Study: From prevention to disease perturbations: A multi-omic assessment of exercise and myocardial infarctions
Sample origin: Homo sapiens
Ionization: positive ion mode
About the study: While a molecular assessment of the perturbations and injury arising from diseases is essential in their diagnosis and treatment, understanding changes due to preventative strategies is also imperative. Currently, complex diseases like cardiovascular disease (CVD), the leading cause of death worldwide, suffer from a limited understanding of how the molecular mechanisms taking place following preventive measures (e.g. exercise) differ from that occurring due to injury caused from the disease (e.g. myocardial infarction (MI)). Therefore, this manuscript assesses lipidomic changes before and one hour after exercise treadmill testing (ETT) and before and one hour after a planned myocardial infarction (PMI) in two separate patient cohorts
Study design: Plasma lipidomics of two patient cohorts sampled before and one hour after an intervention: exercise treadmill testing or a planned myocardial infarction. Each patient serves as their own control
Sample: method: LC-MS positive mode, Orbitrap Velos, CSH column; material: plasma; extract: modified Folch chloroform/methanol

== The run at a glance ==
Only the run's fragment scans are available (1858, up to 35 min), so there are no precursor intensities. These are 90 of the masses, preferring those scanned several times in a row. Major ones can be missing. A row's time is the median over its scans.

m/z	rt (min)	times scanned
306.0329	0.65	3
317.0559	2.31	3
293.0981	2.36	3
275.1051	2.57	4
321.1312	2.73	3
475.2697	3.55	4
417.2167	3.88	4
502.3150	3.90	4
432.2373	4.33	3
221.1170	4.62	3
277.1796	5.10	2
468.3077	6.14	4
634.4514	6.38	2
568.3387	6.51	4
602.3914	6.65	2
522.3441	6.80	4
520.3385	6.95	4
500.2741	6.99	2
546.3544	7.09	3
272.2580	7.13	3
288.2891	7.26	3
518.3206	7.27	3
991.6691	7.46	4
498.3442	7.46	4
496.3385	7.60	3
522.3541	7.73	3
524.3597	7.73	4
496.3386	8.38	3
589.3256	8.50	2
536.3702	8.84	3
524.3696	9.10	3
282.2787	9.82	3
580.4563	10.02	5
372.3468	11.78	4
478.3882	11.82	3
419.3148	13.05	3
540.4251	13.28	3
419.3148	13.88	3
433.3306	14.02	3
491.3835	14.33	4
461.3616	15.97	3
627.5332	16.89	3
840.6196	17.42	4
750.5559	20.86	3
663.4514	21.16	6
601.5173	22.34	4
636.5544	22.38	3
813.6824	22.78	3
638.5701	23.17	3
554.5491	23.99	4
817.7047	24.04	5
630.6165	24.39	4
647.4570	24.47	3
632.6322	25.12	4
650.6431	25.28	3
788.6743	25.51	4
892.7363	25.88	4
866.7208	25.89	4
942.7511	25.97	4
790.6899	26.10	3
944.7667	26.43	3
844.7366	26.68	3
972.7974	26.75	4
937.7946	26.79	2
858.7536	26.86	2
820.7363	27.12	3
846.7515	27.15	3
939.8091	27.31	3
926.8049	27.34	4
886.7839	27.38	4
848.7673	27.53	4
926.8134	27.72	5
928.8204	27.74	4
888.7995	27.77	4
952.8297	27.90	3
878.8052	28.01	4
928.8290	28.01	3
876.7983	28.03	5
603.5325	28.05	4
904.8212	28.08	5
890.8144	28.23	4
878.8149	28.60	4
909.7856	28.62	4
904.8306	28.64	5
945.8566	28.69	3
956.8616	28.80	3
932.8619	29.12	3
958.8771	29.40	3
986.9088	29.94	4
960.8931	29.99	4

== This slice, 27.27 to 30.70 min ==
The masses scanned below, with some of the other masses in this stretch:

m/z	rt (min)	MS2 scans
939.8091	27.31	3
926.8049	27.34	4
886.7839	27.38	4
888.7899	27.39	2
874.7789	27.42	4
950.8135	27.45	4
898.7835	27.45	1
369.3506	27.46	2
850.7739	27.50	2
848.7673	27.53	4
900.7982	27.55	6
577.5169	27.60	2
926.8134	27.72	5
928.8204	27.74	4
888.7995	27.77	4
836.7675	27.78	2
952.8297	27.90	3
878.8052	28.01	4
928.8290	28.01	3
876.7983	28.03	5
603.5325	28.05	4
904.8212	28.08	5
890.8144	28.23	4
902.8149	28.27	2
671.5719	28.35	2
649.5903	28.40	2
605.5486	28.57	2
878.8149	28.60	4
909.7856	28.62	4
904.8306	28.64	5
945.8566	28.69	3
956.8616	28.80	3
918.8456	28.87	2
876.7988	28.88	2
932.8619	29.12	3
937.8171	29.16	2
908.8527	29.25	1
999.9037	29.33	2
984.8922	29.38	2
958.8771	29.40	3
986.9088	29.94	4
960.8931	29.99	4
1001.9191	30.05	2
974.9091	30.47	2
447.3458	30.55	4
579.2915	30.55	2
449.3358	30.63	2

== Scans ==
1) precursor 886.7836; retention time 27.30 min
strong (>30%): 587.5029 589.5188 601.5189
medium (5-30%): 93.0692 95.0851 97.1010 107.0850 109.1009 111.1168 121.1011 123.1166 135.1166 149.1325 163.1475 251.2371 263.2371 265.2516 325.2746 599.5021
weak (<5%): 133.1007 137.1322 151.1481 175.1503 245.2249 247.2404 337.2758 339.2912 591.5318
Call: Lipid: TG 53:4 (C56H100O6, [M+NH4]+).
Assigned peaks:
- 93.0692 = C7H9+
- 95.0851 = C7H11+
- 97.1010 = C7H13+
- 107.0850 = C8H11+
- 109.1009 = C8H13+
- 111.1168 = C8H15+
- 121.1011 = C9H13+
- 123.1166 = C9H15+
- 135.1166 = C10H15+
- 137.1322 = C10H17+
- 149.1325 = C11H17+
- 151.1481 = C11H19+
- 163.1475 = C12H19+
- 251.2371 = C17H31O+
- 263.2371 = C18H31O+
- 265.2516 = C18H33O+
- 325.2746 = C20H37O3+
- 587.5029 = C38H67O4+
- 589.5188 = C38H69O4+
- 599.5021 = C39H67O4+
- 601.5189 = C39H69O4+

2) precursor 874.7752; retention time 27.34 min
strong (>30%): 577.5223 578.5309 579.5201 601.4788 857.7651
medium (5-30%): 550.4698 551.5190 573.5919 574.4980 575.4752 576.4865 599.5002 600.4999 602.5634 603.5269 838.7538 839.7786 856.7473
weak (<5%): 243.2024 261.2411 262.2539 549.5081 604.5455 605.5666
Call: Tentative composition C55H102NO6+. The selected precursor is its M+2 isotope peak.

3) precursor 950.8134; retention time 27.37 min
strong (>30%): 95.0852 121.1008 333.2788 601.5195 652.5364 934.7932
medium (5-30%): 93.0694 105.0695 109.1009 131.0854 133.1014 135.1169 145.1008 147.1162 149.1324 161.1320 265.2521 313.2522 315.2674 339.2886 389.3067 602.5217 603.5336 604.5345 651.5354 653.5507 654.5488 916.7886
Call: Lipid: TG 58:7 (C61H104O6, [M+NH4]+).
Assigned peaks:
- 93.0694 = C7H9+
- 95.0852 = C7H11+
- 105.0695 = C8H9+
- 109.1009 = C8H13+
- 121.1008 = C9H13+
- 131.0854 = C10H11+
- 133.1014 = C10H13+
- 135.1169 = C10H15+
- 145.1008 = C11H13+
- 147.1162 = C11H15+
- 149.1324 = C11H17+
- 161.1320 = C12H17+
- 265.2521 = C18H33O+
- 313.2522 = C22H33O+
- 315.2674 = C22H35O+
- 333.2788 = C22H37O2+
- 339.2886 = C21H39O3+
- 389.3067 = C28H39N+•
- 601.5195 = C39H69O4+
- 603.5336 = C39H71O4+
- 651.5354 = C43H71O4+
- 653.5507 = C43H73O4+
- 916.7886 = C61H104O5+•

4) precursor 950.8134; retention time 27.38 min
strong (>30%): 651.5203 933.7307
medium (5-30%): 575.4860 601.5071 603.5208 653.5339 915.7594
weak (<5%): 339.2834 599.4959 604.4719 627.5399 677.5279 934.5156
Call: Ion formula C61H108NO6+; adduct and structure open. A better scan would help confirm this.

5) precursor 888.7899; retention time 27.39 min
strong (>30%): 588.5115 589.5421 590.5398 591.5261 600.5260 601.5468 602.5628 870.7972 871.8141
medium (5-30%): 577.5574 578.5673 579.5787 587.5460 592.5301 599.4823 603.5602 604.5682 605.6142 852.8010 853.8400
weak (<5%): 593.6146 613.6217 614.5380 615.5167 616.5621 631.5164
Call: Ion formula C56H104NO6+; adduct and structure open. The selected precursor is its M+2 isotope peak.

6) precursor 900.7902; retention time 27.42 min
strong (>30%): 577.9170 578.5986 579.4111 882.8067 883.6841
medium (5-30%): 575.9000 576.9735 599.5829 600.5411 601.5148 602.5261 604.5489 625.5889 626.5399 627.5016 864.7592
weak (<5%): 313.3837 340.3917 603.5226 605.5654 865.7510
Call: Ion formula C57H104NO6+; adduct and structure open. The selected precursor is its M+2 isotope peak.

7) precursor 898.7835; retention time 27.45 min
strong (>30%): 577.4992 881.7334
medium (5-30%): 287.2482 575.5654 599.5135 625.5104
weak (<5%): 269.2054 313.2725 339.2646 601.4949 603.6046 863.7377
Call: Ion formula C57H104NO6+; adduct and structure open. Much of the strong signal is not assigned to this ion.

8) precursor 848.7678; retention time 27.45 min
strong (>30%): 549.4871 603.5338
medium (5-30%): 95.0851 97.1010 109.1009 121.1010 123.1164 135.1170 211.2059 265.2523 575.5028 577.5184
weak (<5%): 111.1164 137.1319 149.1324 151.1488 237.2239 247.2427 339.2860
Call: triacylglycerol; TG 50:2; C53H98O6; [M+NH4]+.
Assigned peaks:
- 95.0851 = C7H11+
- 97.1010 = C7H13+
- 109.1009 = C8H13+
- 121.1010 = C9H13+
- 123.1164 = C9H15+
- 135.1170 = C10H15+
- 211.2059 = C14H27O+
- 247.2427 = C18H31+
- 265.2523 = C18H33O+
- 549.4871 = C35H65O4+
- 575.5028 = C37H67O4+
- 577.5184 = C37H69O4+
- 603.5338 = C39H71O4+

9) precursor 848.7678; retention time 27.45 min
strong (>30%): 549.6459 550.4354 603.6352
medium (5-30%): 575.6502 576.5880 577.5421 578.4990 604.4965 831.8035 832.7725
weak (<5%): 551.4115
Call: Tentative composition C53H102NO6+.

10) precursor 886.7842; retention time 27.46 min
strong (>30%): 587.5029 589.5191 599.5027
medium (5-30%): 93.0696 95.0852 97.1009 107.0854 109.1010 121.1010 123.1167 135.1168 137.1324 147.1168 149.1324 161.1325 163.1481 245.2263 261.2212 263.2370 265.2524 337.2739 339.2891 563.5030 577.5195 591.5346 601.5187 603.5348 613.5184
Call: Lipid: TG 53:4 (C56H100O6, [M+NH4]+). Sum composition; the individual chains are not resolved.
Assigned peaks:
- 93.0696 = C7H9+
- 95.0852 = C7H11+
- 97.1009 = C7H13+
- 107.0854 = C8H11+
- 109.1010 = C8H13+
- 121.1010 = C9H13+
- 123.1167 = C9H15+
- 135.1168 = C10H15+
- 137.1324 = C10H17+
- 147.1168 = C11H15+
- 149.1324 = C11H17+
- 161.1325 = C12H17+
- 163.1481 = C12H19+
- 245.2263 = C18H29+
- 261.2212 = C18H29O+
- 263.2370 = C18H31O+
- 265.2524 = C18H33O+
- 337.2739 = C21H37O3+
- 339.2891 = C21H39O3+
- 563.5030 = C36H67O4+
- 577.5195 = C37H69O4+
- 587.5029 = C38H67O4+
- 589.5191 = C38H69O4+
- 591.5346 = C38H71O4+
- 599.5027 = C39H67O4+
- 601.5187 = C39H69O4+
- 603.5348 = C39H71O4+
- 613.5184 = C40H69O4+

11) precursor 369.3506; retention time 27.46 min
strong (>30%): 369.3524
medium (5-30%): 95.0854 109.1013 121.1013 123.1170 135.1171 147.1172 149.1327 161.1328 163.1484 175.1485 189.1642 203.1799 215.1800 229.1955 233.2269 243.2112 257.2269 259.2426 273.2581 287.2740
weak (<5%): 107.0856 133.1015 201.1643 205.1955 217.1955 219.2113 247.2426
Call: Ion formula C27H45+; adduct and structure open.
Assigned peaks:
- 95.0854 = C7H11+
- 107.0856 = C8H11+
- 109.1013 = C8H13+
- 121.1013 = C9H13+
- 123.1170 = C9H15+
- 133.1015 = C10H13+
- 135.1171 = C10H15+
- 147.1172 = C11H15+
- 149.1327 = C11H17+
- 161.1328 = C12H17+
- 163.1484 = C12H19+
- 175.1485 = C13H19+
- 189.1642 = C14H21+
- 201.1643 = C15H21+
- 203.1799 = C15H23+
- 205.1955 = C15H25+
- 215.1800 = C16H23+
- 217.1955 = C16H25+
- 219.2113 = C16H27+
- 229.1955 = C17H25+
- 233.2269 = C17H29+
- 243.2112 = C18H27+
- 247.2426 = C18H31+
- 257.2269 = C19H29+
- 259.2426 = C19H31+
- 273.2581 = C20H33+
- 287.2740 = C21H35+
- 369.3524 = precursor

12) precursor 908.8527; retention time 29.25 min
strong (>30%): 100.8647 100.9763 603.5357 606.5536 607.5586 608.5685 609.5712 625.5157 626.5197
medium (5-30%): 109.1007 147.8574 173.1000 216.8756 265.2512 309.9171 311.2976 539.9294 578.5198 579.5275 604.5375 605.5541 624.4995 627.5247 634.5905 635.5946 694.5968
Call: Ion formula C57H112NO6+; adduct and structure open. The selected precursor is its M+2 isotope peak.

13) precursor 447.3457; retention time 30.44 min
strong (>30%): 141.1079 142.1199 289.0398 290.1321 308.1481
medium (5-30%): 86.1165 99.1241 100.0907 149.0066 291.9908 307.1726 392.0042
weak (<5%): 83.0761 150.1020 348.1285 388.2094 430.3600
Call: Tentative composition C28H47O4+. A better scan would help confirm this. Much of the strong signal is not assigned to this ion.

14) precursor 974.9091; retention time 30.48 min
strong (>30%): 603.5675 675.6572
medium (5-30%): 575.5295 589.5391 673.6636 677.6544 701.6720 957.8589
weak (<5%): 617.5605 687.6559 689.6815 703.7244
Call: Tentative composition C62H120NO6+.

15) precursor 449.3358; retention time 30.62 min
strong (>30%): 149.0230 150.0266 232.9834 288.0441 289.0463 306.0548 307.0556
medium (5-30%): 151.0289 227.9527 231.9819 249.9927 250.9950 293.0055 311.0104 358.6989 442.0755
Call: Tentative composition C26H45N2O4+. A better scan would help confirm this.

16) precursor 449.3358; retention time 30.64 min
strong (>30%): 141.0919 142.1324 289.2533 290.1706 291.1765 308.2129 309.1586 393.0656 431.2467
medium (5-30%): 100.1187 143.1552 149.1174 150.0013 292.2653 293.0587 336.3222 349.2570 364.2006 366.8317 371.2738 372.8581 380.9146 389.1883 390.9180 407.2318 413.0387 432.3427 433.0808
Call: Tentative composition C26H45N2O4+. A better scan would help confirm this. Much of the strong signal is not assigned to this ion.

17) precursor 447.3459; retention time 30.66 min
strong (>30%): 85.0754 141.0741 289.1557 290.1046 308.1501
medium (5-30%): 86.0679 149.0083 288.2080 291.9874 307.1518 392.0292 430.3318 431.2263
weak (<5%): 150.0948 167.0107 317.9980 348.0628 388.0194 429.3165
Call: Tentative composition C28H47O4+. A better scan would help confirm this. Much of the strong signal is not assigned to this ion.

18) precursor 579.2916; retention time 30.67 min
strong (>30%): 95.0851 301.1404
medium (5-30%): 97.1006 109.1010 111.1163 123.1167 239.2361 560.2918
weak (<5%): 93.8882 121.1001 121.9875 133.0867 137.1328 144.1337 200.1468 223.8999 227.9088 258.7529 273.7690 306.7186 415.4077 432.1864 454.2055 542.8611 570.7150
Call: Tentative composition C32H44NaO8+.
Assigned peaks:
- 95.0851 = C7H11+
- 97.1006 = C7H13+
- 109.1010 = C8H13+
- 111.1163 = C8H15+
- 123.1167 = C9H15+
- 137.1328 = C10H17+
- 239.2361 = C16H31O+
- 301.1404 = C16H22NaO4+

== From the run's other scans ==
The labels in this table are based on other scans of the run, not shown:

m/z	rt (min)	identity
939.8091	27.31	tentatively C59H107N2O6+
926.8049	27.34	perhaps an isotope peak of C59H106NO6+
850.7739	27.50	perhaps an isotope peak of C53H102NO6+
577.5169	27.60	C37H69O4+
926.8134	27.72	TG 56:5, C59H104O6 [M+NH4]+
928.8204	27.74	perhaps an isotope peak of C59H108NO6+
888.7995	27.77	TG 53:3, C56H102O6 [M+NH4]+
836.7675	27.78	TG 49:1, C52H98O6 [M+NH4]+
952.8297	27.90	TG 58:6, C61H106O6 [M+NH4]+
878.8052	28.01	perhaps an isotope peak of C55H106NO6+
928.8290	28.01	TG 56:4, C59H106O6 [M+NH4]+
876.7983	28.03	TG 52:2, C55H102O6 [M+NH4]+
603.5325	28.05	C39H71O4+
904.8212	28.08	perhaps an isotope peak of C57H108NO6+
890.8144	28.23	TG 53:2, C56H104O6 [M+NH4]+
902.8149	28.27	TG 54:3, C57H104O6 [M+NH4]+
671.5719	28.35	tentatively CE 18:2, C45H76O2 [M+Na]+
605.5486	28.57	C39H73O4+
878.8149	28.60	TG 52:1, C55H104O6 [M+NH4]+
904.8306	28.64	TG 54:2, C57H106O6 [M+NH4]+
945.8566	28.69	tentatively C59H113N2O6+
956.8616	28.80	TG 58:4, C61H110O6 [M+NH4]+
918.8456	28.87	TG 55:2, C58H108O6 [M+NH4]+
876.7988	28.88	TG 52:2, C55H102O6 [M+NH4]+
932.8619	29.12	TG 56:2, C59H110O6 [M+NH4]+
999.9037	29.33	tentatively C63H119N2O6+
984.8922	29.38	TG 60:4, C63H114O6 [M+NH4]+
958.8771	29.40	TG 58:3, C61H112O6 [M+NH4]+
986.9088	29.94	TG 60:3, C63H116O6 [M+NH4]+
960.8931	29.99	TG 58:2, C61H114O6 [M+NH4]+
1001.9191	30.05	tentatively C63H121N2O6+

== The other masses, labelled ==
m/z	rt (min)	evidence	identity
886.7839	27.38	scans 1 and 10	TG 53:4, C56H100O6 [M+NH4]+
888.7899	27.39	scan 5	perhaps an isotope peak of C56H104NO6+
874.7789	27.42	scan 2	perhaps an isotope peak of C55H102NO6+
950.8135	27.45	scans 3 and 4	TG 58:7, C61H104O6 [M+NH4]+
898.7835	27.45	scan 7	probably C57H104NO6+ (the spectrum may be mixed)
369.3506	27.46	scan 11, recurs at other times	C27H45+ (perhaps background, or a peak's tail)
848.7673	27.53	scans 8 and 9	TG 50:2, C53H98O6 [M+NH4]+
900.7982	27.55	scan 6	perhaps an isotope peak of C57H104NO6+
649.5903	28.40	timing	probably [M+H]+ of the molecule that gives 671.5719 (tentatively CE 18:2)
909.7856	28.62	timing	probably [M+Na]+ of the molecule that gives 904.8306 (TG 54:2)
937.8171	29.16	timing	probably [M+Na]+ of the molecule that gives 932.8619 (TG 56:2)
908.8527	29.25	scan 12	perhaps an isotope peak of C57H112NO6+
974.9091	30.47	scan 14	tentatively C62H120NO6+
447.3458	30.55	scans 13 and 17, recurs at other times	tentatively C28H47O4+ (the spectrum may be mixed) (perhaps background, or a peak's tail)
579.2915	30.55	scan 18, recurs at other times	tentatively C32H44NaO8+ (perhaps background, or a peak's tail)
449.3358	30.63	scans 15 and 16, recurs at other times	tentatively C26H45N2O4+ (perhaps background, or a peak's tail)

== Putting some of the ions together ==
- At 28.35 min, 2 masses probably come from one molecule, tentatively CE 18:2 (C45H76O2): 671.5719 [M+Na]+ and 649.5903 [M+H]+.
- At 28.64 min, 2 masses probably come from one molecule, TG 54:2 (C57H106O6): 904.8306 [M+NH4]+ and 909.7856 [M+Na]+.
- At 29.12 min, 2 masses probably come from one molecule, TG 56:2 (C59H110O6): 932.8619 [M+NH4]+ and 937.8171 [M+Na]+.